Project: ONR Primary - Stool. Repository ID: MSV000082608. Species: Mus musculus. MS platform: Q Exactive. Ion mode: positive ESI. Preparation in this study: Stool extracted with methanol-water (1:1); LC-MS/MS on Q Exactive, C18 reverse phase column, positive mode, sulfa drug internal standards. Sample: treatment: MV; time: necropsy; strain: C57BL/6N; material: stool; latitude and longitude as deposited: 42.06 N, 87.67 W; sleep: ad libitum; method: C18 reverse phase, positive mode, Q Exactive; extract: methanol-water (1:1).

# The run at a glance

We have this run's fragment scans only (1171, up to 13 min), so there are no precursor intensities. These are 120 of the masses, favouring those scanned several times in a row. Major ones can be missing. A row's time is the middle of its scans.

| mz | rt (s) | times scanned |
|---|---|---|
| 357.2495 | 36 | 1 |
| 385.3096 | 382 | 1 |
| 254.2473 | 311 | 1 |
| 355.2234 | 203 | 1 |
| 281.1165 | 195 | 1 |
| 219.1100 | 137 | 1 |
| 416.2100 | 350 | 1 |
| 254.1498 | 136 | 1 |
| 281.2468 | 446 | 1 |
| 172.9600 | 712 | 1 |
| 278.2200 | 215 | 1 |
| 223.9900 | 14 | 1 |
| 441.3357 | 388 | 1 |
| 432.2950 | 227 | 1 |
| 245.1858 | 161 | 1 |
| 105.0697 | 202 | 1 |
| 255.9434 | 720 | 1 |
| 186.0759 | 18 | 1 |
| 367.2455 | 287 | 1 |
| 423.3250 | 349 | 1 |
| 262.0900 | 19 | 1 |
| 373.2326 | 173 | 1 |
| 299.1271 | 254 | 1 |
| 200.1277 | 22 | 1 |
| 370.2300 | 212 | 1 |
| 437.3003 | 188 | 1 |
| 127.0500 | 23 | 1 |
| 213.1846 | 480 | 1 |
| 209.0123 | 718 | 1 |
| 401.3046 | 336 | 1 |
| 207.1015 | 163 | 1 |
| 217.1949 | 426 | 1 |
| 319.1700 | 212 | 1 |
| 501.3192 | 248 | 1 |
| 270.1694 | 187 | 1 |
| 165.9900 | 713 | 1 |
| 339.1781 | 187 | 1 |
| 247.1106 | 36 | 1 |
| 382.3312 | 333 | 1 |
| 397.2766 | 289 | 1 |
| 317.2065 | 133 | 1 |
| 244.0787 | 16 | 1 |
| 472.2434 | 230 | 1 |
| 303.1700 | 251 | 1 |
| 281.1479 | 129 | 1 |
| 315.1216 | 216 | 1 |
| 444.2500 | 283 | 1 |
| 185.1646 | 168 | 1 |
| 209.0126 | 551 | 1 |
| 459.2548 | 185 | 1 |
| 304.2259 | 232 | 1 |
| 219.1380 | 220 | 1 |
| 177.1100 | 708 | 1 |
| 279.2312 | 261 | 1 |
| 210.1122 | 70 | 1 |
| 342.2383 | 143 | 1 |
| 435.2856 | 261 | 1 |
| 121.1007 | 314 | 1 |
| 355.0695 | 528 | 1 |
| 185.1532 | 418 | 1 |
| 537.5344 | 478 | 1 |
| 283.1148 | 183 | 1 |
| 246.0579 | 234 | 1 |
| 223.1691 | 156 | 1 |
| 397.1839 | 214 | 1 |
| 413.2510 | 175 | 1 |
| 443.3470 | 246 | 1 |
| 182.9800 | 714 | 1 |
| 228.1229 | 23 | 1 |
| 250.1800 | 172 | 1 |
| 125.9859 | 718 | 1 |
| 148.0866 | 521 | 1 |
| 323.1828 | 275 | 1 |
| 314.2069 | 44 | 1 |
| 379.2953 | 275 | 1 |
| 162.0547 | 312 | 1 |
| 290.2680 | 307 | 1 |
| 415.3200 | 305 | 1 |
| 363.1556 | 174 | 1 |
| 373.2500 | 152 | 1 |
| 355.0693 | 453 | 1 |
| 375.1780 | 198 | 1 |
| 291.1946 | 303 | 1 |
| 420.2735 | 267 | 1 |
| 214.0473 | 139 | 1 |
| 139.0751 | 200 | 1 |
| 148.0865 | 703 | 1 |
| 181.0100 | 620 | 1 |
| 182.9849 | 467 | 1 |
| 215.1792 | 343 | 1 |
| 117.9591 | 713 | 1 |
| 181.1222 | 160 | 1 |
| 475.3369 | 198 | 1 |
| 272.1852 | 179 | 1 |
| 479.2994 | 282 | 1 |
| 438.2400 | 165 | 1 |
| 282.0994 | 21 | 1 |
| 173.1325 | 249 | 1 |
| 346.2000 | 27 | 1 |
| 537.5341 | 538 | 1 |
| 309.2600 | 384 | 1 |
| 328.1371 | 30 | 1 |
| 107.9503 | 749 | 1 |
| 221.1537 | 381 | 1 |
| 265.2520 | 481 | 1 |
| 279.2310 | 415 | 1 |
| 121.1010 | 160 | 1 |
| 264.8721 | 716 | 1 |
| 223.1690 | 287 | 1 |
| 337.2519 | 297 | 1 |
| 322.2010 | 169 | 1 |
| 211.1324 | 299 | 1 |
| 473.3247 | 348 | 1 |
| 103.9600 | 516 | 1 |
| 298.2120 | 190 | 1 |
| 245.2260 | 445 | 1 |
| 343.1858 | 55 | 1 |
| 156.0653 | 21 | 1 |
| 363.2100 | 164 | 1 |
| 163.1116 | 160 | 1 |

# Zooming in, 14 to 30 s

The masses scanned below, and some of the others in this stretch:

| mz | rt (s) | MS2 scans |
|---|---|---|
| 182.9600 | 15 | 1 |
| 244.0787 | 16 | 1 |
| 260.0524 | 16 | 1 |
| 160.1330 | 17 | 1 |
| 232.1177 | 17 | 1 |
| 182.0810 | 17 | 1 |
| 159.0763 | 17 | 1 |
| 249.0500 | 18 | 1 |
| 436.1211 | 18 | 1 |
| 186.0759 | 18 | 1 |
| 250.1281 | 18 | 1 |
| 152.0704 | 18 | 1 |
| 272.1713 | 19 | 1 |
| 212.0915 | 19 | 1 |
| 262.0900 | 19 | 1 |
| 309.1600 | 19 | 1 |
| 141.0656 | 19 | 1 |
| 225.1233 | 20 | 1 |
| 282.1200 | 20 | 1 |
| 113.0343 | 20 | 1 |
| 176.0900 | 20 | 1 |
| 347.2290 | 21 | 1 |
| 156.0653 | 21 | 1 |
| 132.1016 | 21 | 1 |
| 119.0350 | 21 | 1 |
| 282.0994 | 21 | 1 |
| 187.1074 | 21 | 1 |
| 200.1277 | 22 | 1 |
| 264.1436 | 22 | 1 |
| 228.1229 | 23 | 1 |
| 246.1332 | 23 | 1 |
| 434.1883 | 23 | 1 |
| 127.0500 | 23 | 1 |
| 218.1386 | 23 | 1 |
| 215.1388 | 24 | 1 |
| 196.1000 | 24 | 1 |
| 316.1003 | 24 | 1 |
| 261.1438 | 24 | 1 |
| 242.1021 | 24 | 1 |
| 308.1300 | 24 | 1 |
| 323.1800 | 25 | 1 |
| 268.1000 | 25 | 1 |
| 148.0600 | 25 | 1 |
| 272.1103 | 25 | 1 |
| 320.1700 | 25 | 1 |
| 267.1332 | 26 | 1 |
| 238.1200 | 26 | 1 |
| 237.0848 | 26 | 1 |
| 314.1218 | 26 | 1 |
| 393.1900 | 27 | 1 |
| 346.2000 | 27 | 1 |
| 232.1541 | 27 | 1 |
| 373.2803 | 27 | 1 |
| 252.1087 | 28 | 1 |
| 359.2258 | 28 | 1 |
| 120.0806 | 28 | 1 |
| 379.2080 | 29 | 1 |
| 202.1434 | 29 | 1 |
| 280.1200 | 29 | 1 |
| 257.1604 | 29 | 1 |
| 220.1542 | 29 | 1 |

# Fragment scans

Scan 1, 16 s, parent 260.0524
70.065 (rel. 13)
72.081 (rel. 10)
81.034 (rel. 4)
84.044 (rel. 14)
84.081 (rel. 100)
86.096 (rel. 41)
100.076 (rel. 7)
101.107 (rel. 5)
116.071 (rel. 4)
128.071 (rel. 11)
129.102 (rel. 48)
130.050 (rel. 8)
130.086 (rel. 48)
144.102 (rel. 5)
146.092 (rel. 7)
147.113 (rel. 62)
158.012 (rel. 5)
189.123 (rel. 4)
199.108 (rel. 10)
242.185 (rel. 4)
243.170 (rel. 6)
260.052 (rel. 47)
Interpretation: Tentative composition C8H15KNO6+. Another ion of the same compound would help confirm this. Confidence 0.50.
Peak assignments:
260.052: C8H15KNO6+ precursor
130.086: C6H12NO2+
130.050: C5H8NO3+
128.071: C6H10NO2+
116.071: C5H10NO2+
100.076: C5H10NO+
86.096: C5H12N+
84.081: C5H10N+
84.044: C4H6NO+
81.034: C5H5O+
72.081: C4H10N+
70.065: C4H8N+

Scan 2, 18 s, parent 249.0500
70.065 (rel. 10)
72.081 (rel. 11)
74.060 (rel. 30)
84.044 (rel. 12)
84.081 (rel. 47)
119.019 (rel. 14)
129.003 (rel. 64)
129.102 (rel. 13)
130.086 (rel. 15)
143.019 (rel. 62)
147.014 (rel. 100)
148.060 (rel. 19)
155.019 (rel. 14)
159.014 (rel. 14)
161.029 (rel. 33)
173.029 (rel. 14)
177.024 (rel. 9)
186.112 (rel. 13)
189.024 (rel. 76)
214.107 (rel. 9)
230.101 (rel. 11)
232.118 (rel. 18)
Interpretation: Low-mass fragments fit 84.044 C4H6NO+, 74.060 C3H8NO+, 70.065 C4H8N+.

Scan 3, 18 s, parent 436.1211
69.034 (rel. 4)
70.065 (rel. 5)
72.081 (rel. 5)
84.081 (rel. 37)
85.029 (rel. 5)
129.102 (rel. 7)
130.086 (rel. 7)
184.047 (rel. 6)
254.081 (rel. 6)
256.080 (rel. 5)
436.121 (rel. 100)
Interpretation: Low-mass fragments fit 130.086 C6H12NO2+, 129.102 C6H13N2O+, 85.029 C4H5O2+, 84.081 C5H10N+, 72.081 C4H10N+, 70.065 C4H8N+, 69.034 C4H5O+.

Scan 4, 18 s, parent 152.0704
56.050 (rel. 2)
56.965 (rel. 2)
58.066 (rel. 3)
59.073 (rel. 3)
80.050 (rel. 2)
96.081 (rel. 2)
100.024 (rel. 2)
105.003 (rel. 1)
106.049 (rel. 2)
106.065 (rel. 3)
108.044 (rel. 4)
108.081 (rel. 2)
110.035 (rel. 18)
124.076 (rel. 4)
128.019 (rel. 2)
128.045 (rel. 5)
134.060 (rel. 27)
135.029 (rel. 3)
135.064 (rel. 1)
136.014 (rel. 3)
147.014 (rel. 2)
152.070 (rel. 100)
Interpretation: Tentative composition C8H10NO2+. Confidence 0.80.
Ranked candidates for C8H11NO3 [M+H-H2O]+:
0.10 1-(2-hydroxyethyl)-5-(hydroxymethyl)pyrrole-2-carbaldehyde, O=Cc1ccc(CO)n1CCO
0.10 pyridoxine, Cc1ncc(CO)c(CO)c1O
0.80 not listed
Peak assignments:
152.070: C8H10NO2+ precursor
134.060: C8H8NO+
124.076: C7H10NO+
108.081: C7H10N+
108.044: C6H6NO+
106.065: C7H8N+
96.081: C6H10N+
80.050: C5H6N+
56.050: C3H6N+

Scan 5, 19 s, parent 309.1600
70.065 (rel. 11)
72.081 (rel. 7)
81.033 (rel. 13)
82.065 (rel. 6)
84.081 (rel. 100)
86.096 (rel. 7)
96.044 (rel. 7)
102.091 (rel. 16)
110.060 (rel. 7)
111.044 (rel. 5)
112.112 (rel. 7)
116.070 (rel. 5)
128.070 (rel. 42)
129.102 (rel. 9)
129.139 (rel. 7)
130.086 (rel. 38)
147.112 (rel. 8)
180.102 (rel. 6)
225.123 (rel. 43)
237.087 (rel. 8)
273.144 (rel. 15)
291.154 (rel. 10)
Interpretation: Low-mass fragments fit 147.112 C6H15N2O2+, 130.086 C6H12NO2+, 129.139 C7H17N2+, 129.102 C6H13N2O+, 128.070 C6H10NO2+, 116.070 C5H10NO2+, 112.112 C7H14N+, 111.044 C6H7O2+, 102.091 C5H12NO+, 96.044 C5H6NO+, 86.096 C5H12N+, 84.081 C5H10N+, 82.065 C5H8N+, 81.033 C5H5O+, 72.081 C4H10N+, 70.065 C4H8N+.

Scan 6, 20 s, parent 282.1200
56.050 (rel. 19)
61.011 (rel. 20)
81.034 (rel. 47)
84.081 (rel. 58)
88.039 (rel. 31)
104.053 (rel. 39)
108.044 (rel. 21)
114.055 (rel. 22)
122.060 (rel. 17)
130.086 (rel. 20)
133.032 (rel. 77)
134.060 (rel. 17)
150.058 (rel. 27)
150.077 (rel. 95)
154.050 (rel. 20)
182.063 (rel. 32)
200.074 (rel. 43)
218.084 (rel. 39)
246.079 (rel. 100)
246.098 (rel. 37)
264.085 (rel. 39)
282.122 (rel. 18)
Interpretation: Tentative composition C11H16N5O4+. This scan alone may not settle the call. Confidence 0.79.
Peak assignments:
282.122: C11H16N5O4+ precursor
264.085: C11H12N4O4+•
246.098: C11H12N5O2+
154.050: C7H8NO3+
150.077: C6H8N5+
134.060: C8H8NO+
130.086: C6H12NO2+
122.060: C7H8NO+
114.055: C5H8NO2+
108.044: C6H6NO+
88.039: C3H6NO2+
84.081: C5H10N+
81.034: C5H5O+
56.050: C3H6N+

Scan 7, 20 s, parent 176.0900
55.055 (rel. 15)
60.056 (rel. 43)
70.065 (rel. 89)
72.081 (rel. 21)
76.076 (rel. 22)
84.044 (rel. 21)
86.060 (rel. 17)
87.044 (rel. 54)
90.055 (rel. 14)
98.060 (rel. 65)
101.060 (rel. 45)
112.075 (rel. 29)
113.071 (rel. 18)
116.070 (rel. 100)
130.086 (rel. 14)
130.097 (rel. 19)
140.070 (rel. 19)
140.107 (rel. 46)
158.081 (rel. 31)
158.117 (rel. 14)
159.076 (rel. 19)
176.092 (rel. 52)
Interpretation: Low-mass fragments fit 158.081 C7H12NO3+, 130.097 C5H12N3O+, 130.086 C6H12NO2+, 116.070 C5H10NO2+, 113.071 C5H9N2O+, 112.075 C6H10NO+, 101.060 C5H9O2+, 98.060 C5H8NO+, 90.055 C3H8NO2+, 87.044 C4H7O2+, 86.060 C4H8NO+, 84.044 C4H6NO+, 76.076 C3H10NO+, 72.081 C4H10N+, 70.065 C4H8N+.

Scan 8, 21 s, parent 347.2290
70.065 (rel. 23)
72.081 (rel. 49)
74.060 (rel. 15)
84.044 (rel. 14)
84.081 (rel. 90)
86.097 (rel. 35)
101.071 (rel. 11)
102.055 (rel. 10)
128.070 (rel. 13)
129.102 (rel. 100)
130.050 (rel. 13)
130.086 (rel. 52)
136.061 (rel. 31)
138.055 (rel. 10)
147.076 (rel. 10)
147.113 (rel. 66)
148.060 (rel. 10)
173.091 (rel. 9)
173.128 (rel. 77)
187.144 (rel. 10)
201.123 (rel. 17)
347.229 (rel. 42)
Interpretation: C15H31N4O5+; most likely C15H30N4O5 as [M+H]+. No structure assigned. Confidence 0.97. Likely class: Polypeptides.
Ranked candidates for C15H30N4O5 [M+H]+:
0.13 isoleucylseryllysine, CCC(C)C(N)C(=O)NC(CO)C(=O)NC(CCCCN)C(=O)O
0.09 Leu-Ser-Lys, CC(C)CC(N)C(=O)NC(CO)C(=O)NC(CCCCN)C(=O)O
0.06 serylisoleucyllysine, CCC(C)C(NC(=O)C(N)CO)C(=O)NC(CCCCN)C(=O)O
0.05 serylleucyllysine, CC(C)CC(NC(=O)C(N)CO)C(=O)NC(CCCCN)C(=O)O
0.67 not listed
Peak assignments:
347.229: C15H31N4O5+ precursor
201.123: C9H17N2O3+
187.144: C9H19N2O2+
173.128: C8H17N2O2+
173.091: C7H13N2O3+
148.060: C5H10NO4+
147.113: C6H15N2O2+
147.076: C5H11N2O3+
138.055: C7H8NO2+
130.086: C6H12NO2+
130.050: C5H8NO3+
129.102: C6H13N2O+
128.070: C6H10NO2+
102.055: C4H8NO2+
101.071: C4H9N2O+
86.097: C5H12N+
84.081: C5H10N+
84.044: C4H6NO+
74.060: C3H8NO+
72.081: C4H10N+
70.065: C4H8N+

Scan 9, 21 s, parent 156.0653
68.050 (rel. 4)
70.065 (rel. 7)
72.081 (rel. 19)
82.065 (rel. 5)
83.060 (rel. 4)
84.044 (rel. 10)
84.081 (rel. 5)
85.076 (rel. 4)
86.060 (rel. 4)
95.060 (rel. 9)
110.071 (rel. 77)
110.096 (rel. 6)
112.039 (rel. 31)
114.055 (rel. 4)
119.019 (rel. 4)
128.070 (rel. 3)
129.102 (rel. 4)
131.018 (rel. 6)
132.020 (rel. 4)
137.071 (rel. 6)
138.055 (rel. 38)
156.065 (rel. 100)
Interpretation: The ion is C7H10NO3+. This scan alone may not settle the call. Confidence 0.94.
Peak assignments:
156.065: C7H10NO3+ precursor
138.055: C7H8NO2+
128.070: C6H10NO2+
114.055: C5H8NO2+
112.039: C5H6NO2+
86.060: C4H8NO+
84.081: C5H10N+
84.044: C4H6NO+
82.065: C5H8N+
72.081: C4H10N+
70.065: C4H8N+
68.050: C4H6N+

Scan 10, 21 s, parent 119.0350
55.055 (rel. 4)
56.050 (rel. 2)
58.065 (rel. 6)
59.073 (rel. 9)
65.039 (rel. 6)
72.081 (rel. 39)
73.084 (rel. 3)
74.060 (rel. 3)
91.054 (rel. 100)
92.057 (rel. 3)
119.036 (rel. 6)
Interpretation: The ion is C5H3N4+. Another ion of the same compound would help confirm this. Much of the strong signal is not assigned to this ion.

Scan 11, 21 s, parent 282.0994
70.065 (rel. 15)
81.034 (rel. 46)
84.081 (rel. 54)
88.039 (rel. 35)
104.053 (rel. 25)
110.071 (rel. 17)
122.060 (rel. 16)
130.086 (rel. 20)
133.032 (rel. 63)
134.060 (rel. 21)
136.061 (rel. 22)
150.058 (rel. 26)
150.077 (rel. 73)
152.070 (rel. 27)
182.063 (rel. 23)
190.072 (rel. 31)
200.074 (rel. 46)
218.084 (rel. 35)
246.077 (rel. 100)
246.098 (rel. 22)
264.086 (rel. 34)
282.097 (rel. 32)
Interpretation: Tentative composition C10H20NO6S+. Confidence 0.59.
Peak assignments:
218.084: C9H16NO3S+
200.074: C9H14NO2S+
190.072: C7H12NO5+
182.063: C9H12NOS+
152.070: C8H10NO2+
150.058: C5H12NO2S+
136.061: C4H10NO4+
134.060: C8H8NO+
133.032: C5H9O2S+
130.086: C6H12NO2+
122.060: C7H8NO+
104.053: C4H10NS+
88.039: C3H6NO2+
84.081: C5H10N+
81.034: C5H5O+
70.065: C4H8N+

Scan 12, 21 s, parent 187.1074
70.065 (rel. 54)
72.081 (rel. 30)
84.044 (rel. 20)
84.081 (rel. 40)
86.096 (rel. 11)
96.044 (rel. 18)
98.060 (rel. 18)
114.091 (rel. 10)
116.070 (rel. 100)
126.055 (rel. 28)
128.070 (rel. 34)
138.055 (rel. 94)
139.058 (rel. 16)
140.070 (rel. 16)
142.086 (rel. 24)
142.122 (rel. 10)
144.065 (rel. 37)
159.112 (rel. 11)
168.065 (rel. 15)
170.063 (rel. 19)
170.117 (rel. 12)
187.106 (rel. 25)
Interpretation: C8H15N2O3+; most likely C8H14N2O3 as [M+H]+. No structure assigned. Confidence 0.72.
Ranked candidates for C8H14N2O3 [M+H]+:
0.34 Alanyl-proline, CC(N)C(=O)N1CCCC1C(=O)O
0.66 not listed
Peak assignments:
187.106: C8H15N2O3+ precursor
159.112: C7H15N2O2+
144.065: C6H10NO3+
142.086: C7H12NO2+
140.070: C7H10NO2+
138.055: C7H8NO2+
128.070: C6H10NO2+
126.055: C6H8NO2+
116.070: C5H10NO2+
114.091: C6H12NO+
98.060: C5H8NO+
96.044: C5H6NO+
86.096: C5H12N+
84.081: C5H10N+
84.044: C4H6NO+
72.081: C4H10N+
70.065: C4H8N+

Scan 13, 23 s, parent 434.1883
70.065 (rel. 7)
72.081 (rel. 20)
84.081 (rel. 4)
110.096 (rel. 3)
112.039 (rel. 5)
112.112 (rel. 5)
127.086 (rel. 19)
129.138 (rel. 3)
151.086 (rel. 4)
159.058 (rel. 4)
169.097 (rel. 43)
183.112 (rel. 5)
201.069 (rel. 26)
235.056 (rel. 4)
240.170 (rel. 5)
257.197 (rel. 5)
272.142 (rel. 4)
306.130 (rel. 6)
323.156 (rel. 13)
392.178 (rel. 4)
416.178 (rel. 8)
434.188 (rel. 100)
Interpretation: C17H32N5O4S2+; most likely C17H31N5O4S2 as [M+H]+. No structure assigned. Confidence 0.87. Likely class: Carboxylic acids and derivatives.
Peak assignments:
434.188: C17H32N5O4S2+ precursor
416.178: C17H30N5O3S2+
392.178: C15H30N5O3S2+
323.156: C12H27N4O2S2+
306.130: C12H24N3O2S2+
272.142: C12H22N3O2S+
257.197: C12H25N4O2+
240.170: C12H22N3O2+
235.056: C8H15N2O2S2+
183.112: C9H15N2O2+
169.097: C8H13N2O2+
159.058: C6H11N2OS+
151.086: C8H11N2O+
129.138: C7H17N2+
127.086: C6H11N2O+
112.112: C7H14N+
112.039: C5H6NO2+
110.096: C7H12N+
84.081: C5H10N+
72.081: C4H10N+
70.065: C4H8N+

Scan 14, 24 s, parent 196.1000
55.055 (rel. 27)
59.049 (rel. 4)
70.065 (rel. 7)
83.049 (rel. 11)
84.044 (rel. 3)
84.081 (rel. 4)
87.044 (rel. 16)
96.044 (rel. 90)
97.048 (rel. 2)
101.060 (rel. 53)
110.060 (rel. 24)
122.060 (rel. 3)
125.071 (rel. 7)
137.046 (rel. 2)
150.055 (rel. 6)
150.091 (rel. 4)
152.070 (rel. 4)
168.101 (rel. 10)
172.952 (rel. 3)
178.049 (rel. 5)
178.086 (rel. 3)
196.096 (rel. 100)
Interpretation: Candidate ion formulas, none certain: C7H18NO3S+ 0.86. The first would be C7H17NO3S as [M+H]+. Assuming C7H18NO3S+: fragment formulas: 110.060 C6H8NO+, 101.060 C5H9O2+, 96.044 C5H6NO+, 87.044 C4H7O2+, 84.081 C5H10N+, 83.049 C5H7O+, 70.065 C4H8N+, 59.049 C3H7O+, 55.055 C4H7+.

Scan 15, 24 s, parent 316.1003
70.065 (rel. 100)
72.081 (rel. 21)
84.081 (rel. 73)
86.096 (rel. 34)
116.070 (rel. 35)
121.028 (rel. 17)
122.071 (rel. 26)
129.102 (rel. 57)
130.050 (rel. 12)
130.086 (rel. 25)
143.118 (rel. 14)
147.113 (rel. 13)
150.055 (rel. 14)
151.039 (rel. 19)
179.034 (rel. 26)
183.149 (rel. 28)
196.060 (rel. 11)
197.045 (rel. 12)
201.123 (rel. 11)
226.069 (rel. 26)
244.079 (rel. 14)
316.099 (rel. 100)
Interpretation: Tentatively N-Acetylmuramic Acid, CC(=O)NC1C(O)OC(CO)C(O)C1OC(C)C(=O)O or a related isomer (C11H19NO8, [M+Na]+). Confidence 0.58.
Ranked candidates for C11H19NO8 [M+Na]+:
0.52 N-Acetylmuramic Acid, CC(=O)NC1C(O)OC(CO)C(O)C1OC(C)C(=O)O
0.48 not listed
Peak assignments:
316.099: C11H19NNaO8+ precursor
244.079: C8H15NNaO6+
226.069: C8H13NNaO5+
197.045: C9H9O5+
196.060: C9H10NO4+
179.034: C9H7O4+
151.039: C8H7O3+
150.055: C8H8NO2+
130.086: C6H12NO2+
130.050: C5H8NO3+
121.028: C7H5O2+
116.070: C5H10NO2+
86.096: C5H12N+
84.081: C5H10N+
72.081: C4H10N+
70.065: C4H8N+

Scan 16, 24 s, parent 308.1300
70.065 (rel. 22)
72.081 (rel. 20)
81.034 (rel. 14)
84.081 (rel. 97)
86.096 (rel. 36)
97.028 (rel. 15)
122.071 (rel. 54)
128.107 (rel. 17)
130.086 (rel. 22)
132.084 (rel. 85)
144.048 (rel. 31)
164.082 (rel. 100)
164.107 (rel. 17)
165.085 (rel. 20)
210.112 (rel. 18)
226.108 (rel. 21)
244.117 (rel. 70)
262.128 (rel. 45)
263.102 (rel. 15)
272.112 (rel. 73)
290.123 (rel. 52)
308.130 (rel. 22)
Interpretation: Low-mass fragments fit 164.107 C10H14NO+, 130.086 C6H12NO2+, 128.107 C7H14NO+, 97.028 C5H5O2+, 86.096 C5H12N+, 84.081 C5H10N+, 81.034 C5H5O+, 72.081 C4H10N+, 70.065 C4H8N+.

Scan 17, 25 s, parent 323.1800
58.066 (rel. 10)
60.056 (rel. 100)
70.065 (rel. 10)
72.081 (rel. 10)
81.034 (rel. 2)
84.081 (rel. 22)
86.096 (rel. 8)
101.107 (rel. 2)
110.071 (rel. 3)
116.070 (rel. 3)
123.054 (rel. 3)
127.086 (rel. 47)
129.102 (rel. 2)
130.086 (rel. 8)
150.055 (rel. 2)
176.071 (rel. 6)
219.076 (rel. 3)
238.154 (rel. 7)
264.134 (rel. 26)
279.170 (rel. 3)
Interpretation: Tentative composition C14H23N6O3+. Confidence 0.58.
Peak assignments:
264.134: C13H18N3O3+
238.154: C12H20N3O2+
176.071: C10H10NO2+
130.086: C6H12NO2+
127.086: C6H11N2O+
86.096: C5H12N+
84.081: C5H10N+
72.081: C4H10N+
70.065: C4H8N+
58.066: C3H8N+

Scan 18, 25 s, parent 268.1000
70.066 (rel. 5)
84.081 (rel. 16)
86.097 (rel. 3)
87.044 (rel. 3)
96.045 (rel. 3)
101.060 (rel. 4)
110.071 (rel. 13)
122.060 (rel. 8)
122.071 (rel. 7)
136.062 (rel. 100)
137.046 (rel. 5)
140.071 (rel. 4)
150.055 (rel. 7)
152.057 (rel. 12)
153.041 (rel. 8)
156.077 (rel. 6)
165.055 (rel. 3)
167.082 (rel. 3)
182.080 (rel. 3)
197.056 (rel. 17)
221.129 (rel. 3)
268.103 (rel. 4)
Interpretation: Low-mass fragments fit 156.077 C6H10N3O2+, 122.060 C7H8NO+, 110.071 C5H8N3+, 84.081 C5H10N+.

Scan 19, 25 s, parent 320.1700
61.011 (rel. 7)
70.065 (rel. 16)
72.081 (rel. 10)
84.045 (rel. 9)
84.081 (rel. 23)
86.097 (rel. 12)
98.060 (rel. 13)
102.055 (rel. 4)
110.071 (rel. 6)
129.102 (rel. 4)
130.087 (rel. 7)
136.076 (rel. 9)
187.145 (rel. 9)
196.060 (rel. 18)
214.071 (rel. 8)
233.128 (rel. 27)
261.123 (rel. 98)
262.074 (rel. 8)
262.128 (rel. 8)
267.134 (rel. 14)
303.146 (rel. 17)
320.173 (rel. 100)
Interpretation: Tentative composition C15H22N5O3+. Confidence 0.59.
Ranked candidates for C15H21N5O3 [M+H]+:
0.41 N=C(N)NCCCC1NC(=O)C(Cc2ccc(O)cc2)NC1=O
0.59 not listed
Peak assignments:
320.173: C15H22N5O3+ precursor
303.146: C15H19N4O3+
261.123: C14H17N2O3+
233.128: C13H17N2O2+
136.076: C8H10NO+
130.087: C6H12NO2+
110.071: C5H8N3+
98.060: C5H8NO+
86.097: C5H12N+
84.081: C5H10N+
84.045: C4H6NO+
72.081: C4H10N+
70.065: C4H8N+

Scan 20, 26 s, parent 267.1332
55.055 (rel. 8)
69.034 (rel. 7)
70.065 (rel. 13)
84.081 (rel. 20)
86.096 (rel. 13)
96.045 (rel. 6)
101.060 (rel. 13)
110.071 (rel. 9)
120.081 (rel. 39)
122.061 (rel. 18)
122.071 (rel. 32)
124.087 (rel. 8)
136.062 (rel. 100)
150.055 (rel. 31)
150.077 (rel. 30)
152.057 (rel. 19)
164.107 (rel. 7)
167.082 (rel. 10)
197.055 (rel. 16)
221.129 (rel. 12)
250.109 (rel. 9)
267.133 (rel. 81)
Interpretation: C13H19N2O4+; most likely C13H18N2O4 as [M+H]+. No structure assigned. This scan alone may not settle the call. Confidence 0.80.
Peak assignments:
267.133: C13H19N2O4+ precursor
221.129: C12H17N2O2+
197.055: C8H9N2O4+
167.082: C8H11N2O2+
164.107: C10H14NO+
150.055: C8H8NO2+
122.061: C7H8NO+
120.081: C8H10N+
101.060: C5H9O2+
96.045: C5H6NO+
86.096: C5H12N+
84.081: C5H10N+
70.065: C4H8N+
69.034: C4H5O+
55.055: C4H7+

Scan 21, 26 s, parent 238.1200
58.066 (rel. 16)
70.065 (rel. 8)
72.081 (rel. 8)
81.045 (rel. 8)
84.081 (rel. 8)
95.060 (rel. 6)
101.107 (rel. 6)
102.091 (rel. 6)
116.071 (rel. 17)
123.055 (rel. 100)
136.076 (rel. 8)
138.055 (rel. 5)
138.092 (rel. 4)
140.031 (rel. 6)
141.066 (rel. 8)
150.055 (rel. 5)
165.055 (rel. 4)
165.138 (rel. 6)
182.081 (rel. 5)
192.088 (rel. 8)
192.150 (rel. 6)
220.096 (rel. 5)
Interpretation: Low-mass fragments fit 141.066 C6H9N2O2+, 138.055 C7H8NO2+, 136.076 C8H10NO+, 123.055 C6H7N2O+, 116.071 C5H10NO2+, 102.091 C5H12NO+, 101.107 C5H13N2+, 95.060 C5H7N2+, 84.081 C5H10N+, 81.045 C4H5N2+, 72.081 C4H10N+, 70.065 C4H8N+, 58.066 C3H8N+.

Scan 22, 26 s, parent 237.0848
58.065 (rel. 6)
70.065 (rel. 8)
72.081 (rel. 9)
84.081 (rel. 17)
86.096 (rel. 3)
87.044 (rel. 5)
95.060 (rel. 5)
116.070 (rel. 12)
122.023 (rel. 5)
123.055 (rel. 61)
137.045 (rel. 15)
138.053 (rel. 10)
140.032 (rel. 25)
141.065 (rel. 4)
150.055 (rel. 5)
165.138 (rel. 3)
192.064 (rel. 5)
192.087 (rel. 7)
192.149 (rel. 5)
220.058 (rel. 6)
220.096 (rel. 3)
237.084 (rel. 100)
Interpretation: Tentative composition C9H14N2NaO4+. Confidence 0.74.
Peak assignments:
237.084: C9H14N2NaO4+ precursor
220.058: C9H11NNaO4+
192.064: C8H11NNaO3+
150.055: C8H8NO2+
141.065: C6H9N2O2+
140.032: C4H7NNaO3+
138.053: C5H9NNaO2+
123.055: C6H7N2O+
122.023: C6H4NO2+
116.070: C5H10NO2+
95.060: C5H7N2+
87.044: C4H7O2+
86.096: C5H12N+
84.081: C5H10N+
72.081: C4H10N+
70.065: C4H8N+
58.065: C3H8N+

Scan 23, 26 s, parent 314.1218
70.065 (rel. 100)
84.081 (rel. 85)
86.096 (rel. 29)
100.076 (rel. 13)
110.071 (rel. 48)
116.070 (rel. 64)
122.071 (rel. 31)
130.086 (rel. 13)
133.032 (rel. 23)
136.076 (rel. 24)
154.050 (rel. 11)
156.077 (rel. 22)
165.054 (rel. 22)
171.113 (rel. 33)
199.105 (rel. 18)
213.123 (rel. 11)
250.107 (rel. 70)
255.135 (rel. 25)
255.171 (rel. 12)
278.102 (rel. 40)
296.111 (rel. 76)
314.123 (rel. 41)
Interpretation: Tentative composition C14H20NO7+. Confidence 0.54.
Peak assignments:
314.123: C14H20NO7+ precursor
278.102: C14H16NO5+
250.107: C13H16NO4+
165.054: C9H9O3+
154.050: C7H8NO3+
136.076: C8H10NO+
130.086: C6H12NO2+
116.070: C5H10NO2+
100.076: C5H10NO+
86.096: C5H12N+
84.081: C5H10N+
70.065: C4H8N+

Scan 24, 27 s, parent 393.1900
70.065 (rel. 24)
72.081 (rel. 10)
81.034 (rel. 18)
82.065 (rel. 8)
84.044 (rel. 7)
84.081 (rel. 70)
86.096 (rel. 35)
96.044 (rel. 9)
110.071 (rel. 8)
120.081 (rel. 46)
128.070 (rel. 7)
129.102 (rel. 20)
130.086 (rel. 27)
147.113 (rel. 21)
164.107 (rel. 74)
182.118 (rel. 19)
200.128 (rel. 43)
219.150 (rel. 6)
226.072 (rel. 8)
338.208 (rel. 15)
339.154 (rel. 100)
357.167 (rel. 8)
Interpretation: Low-mass fragments fit 164.107 C10H14NO+, 147.113 C6H15N2O2+, 130.086 C6H12NO2+, 129.102 C6H13N2O+, 120.081 C8H10N+, 110.071 C5H8N3+, 96.044 C5H6NO+, 86.096 C5H12N+, 84.081 C5H10N+, 84.044 C4H6NO+, 82.065 C5H8N+, 81.034 C5H5O+, 72.081 C4H10N+, 70.065 C4H8N+.

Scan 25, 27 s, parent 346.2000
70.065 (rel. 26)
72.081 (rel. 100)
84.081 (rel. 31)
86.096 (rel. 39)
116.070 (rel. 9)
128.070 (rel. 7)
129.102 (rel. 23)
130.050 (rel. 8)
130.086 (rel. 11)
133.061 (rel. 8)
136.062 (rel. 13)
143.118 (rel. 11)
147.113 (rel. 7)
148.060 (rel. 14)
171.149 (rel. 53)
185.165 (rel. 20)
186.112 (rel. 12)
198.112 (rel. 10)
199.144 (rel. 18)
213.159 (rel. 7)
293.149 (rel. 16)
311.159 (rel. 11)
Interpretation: Low-mass fragments fit 171.149 C9H19N2O+, 147.113 C6H15N2O2+, 143.118 C7H15N2O+, 136.062 C5H6N5+, 130.086 C6H12NO2+, 130.050 C5H8NO3+, 129.102 C6H13N2O+, 116.070 C5H10NO2+, 86.096 C5H12N+, 84.081 C5H10N+, 72.081 C4H10N+, 70.065 C4H8N+.

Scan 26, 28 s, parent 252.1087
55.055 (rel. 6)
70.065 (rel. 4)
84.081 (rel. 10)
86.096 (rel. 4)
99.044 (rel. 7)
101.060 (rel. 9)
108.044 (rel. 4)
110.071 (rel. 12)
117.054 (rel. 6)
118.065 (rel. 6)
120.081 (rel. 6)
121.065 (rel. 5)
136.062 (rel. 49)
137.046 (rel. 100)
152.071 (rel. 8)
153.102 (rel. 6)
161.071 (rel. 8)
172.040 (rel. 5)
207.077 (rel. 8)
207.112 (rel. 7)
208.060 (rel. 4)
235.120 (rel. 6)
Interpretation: Tentatively Deoxyadenosine, Nc1ncnc2c1ncn2C1CC(O)C(CO)O1 (C10H13N5O3, [M+H]+). Confidence 0.65. Likely class: Purine nucleosides.
Ranked candidates for C10H13N5O3 [M+H]+:
0.65 Deoxyadenosine, Nc1ncnc2c1ncn2C1CC(O)C(CO)O1
0.35 not listed
Peak assignments:
161.071: C9H9N2O+
153.102: C8H13N2O+
152.071: C8H10NO2+
137.046: C5H5N4O+
136.062: C5H6N5+
120.081: C8H10N+
118.065: C8H8N+
117.054: C5H9O3+
110.071: C5H8N3+
108.044: C6H6NO+
101.060: C5H9O2+
99.044: C5H7O2+
84.081: C5H10N+
70.065: C4H8N+
55.055: C4H7+

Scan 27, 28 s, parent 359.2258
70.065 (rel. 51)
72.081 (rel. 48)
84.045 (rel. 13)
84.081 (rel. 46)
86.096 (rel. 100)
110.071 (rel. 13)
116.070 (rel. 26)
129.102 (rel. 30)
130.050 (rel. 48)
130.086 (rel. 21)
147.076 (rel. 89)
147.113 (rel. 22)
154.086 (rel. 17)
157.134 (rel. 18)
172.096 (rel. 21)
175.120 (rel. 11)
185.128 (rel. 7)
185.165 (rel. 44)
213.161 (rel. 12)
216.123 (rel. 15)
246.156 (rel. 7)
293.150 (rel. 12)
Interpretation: Tentatively Leu-Val-Gln, CC(C)CC(N)C(=O)NC(C(=O)NC(CCC(N)=O)C(=O)O)C(C)C or a related isomer (C16H30N4O5, [M+H]+). Confidence 0.51. Likely class: Polypeptides.
Peak assignments:
216.123: C10H18NO4+
213.161: C11H21N2O2+
185.165: C10H21N2O+
185.128: C9H17N2O2+
172.096: C8H14NO3+
157.134: C8H17N2O+
154.086: C8H12NO2+
147.113: C6H15N2O2+
147.076: C5H11N2O3+
130.086: C6H12NO2+
130.050: C5H8NO3+
129.102: C6H13N2O+
116.070: C5H10NO2+
110.071: C5H8N3+
86.096: C5H12N+
84.081: C5H10N+
84.045: C4H6NO+
72.081: C4H10N+
70.065: C4H8N+

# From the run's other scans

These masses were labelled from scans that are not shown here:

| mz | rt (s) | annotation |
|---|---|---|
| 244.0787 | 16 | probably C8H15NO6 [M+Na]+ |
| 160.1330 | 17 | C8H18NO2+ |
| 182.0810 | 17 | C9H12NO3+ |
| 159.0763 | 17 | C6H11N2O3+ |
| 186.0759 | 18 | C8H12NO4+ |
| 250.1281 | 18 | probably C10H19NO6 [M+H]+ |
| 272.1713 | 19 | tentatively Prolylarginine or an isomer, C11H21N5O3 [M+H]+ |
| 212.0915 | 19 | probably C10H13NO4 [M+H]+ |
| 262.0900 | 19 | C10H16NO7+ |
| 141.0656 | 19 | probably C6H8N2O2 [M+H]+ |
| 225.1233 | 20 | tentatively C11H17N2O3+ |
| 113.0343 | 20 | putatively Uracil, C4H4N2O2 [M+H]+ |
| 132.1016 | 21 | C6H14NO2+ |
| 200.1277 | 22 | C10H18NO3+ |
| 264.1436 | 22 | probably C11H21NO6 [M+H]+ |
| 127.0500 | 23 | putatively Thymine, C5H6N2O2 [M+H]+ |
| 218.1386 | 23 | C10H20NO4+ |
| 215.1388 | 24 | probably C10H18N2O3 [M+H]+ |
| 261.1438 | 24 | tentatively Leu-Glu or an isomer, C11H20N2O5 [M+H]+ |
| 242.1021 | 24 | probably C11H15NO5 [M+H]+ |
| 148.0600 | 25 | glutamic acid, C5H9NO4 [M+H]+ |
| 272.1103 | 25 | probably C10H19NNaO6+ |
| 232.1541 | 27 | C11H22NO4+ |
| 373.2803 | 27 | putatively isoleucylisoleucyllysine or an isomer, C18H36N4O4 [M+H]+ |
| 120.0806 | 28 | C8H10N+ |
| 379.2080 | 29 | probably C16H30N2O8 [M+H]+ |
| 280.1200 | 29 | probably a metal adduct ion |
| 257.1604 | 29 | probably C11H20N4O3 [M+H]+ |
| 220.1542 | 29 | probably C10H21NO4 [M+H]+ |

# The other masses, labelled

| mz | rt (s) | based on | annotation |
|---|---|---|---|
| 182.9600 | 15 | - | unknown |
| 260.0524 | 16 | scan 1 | tentatively C8H15KNO6+ |
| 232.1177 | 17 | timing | probably [M+H-H2O]+ of the molecule that gives 250.1281 (C10H19NO6) |
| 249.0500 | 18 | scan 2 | unknown |
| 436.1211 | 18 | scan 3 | unknown |
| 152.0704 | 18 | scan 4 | tentatively C8H10NO2+ |
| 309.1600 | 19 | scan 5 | unknown |
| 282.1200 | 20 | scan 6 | tentatively C11H16N5O4+ |
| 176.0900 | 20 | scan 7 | unknown |
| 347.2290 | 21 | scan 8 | probably C15H30N4O5 [M+H]+ |
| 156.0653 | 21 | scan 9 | probably C7H10NO3+ |
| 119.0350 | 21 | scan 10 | probably C5H3N4+ (the spectrum may be mixed) |
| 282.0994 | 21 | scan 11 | tentatively C10H20NO6S+ |
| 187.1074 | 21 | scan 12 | probably C8H14N2O3 [M+H]+ |
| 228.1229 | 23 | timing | probably [M+H-2H2O]+ of the molecule that gives 264.1436 (C11H21NO6) |
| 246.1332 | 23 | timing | probably [M+H-H2O]+ of the molecule that gives 264.1436 (C11H21NO6) |
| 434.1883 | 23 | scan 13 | probably C17H31N5O4S2 [M+H]+ |
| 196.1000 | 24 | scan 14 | unknown |
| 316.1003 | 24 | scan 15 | tentatively N-Acetylmuramic Acid or an isomer, C11H19NO8 [M+Na]+ |
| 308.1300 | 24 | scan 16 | unknown |
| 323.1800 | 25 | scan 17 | tentatively C14H23N6O3+ |
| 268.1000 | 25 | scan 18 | unknown |
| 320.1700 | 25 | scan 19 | tentatively C15H22N5O3+ |
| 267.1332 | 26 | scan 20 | probably C13H18N2O4 [M+H]+ |
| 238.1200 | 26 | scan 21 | unknown |
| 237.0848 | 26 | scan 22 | tentatively C9H14N2NaO4+ |
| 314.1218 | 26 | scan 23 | tentatively C14H20NO7+ |
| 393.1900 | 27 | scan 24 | unknown |
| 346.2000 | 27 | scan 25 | unknown |
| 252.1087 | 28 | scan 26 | tentatively Deoxyadenosine, C10H13N5O3 [M+H]+ |
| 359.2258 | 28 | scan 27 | tentatively Leu-Val-Gln or an isomer, C16H30N4O5 [M+H]+ |
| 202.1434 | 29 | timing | probably [M+H-H2O]+ of the molecule that gives 220.1542 (C10H21NO4) |

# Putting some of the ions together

- At 18 s, 2 masses probably come from one molecule, C10H19NO6: 250.1281 [M+H]+ and 232.1177 [M+H-H2O]+.
- At 22 s, 3 masses probably come from one molecule, C11H21NO6: 264.1436 [M+H]+, 246.1332 [M+H-H2O]+ and 228.1229 [M+H-2H2O]+.
- At 29 s, 2 masses probably come from one molecule, C10H21NO4: 220.1542 [M+H]+ and 202.1434 [M+H-H2O]+.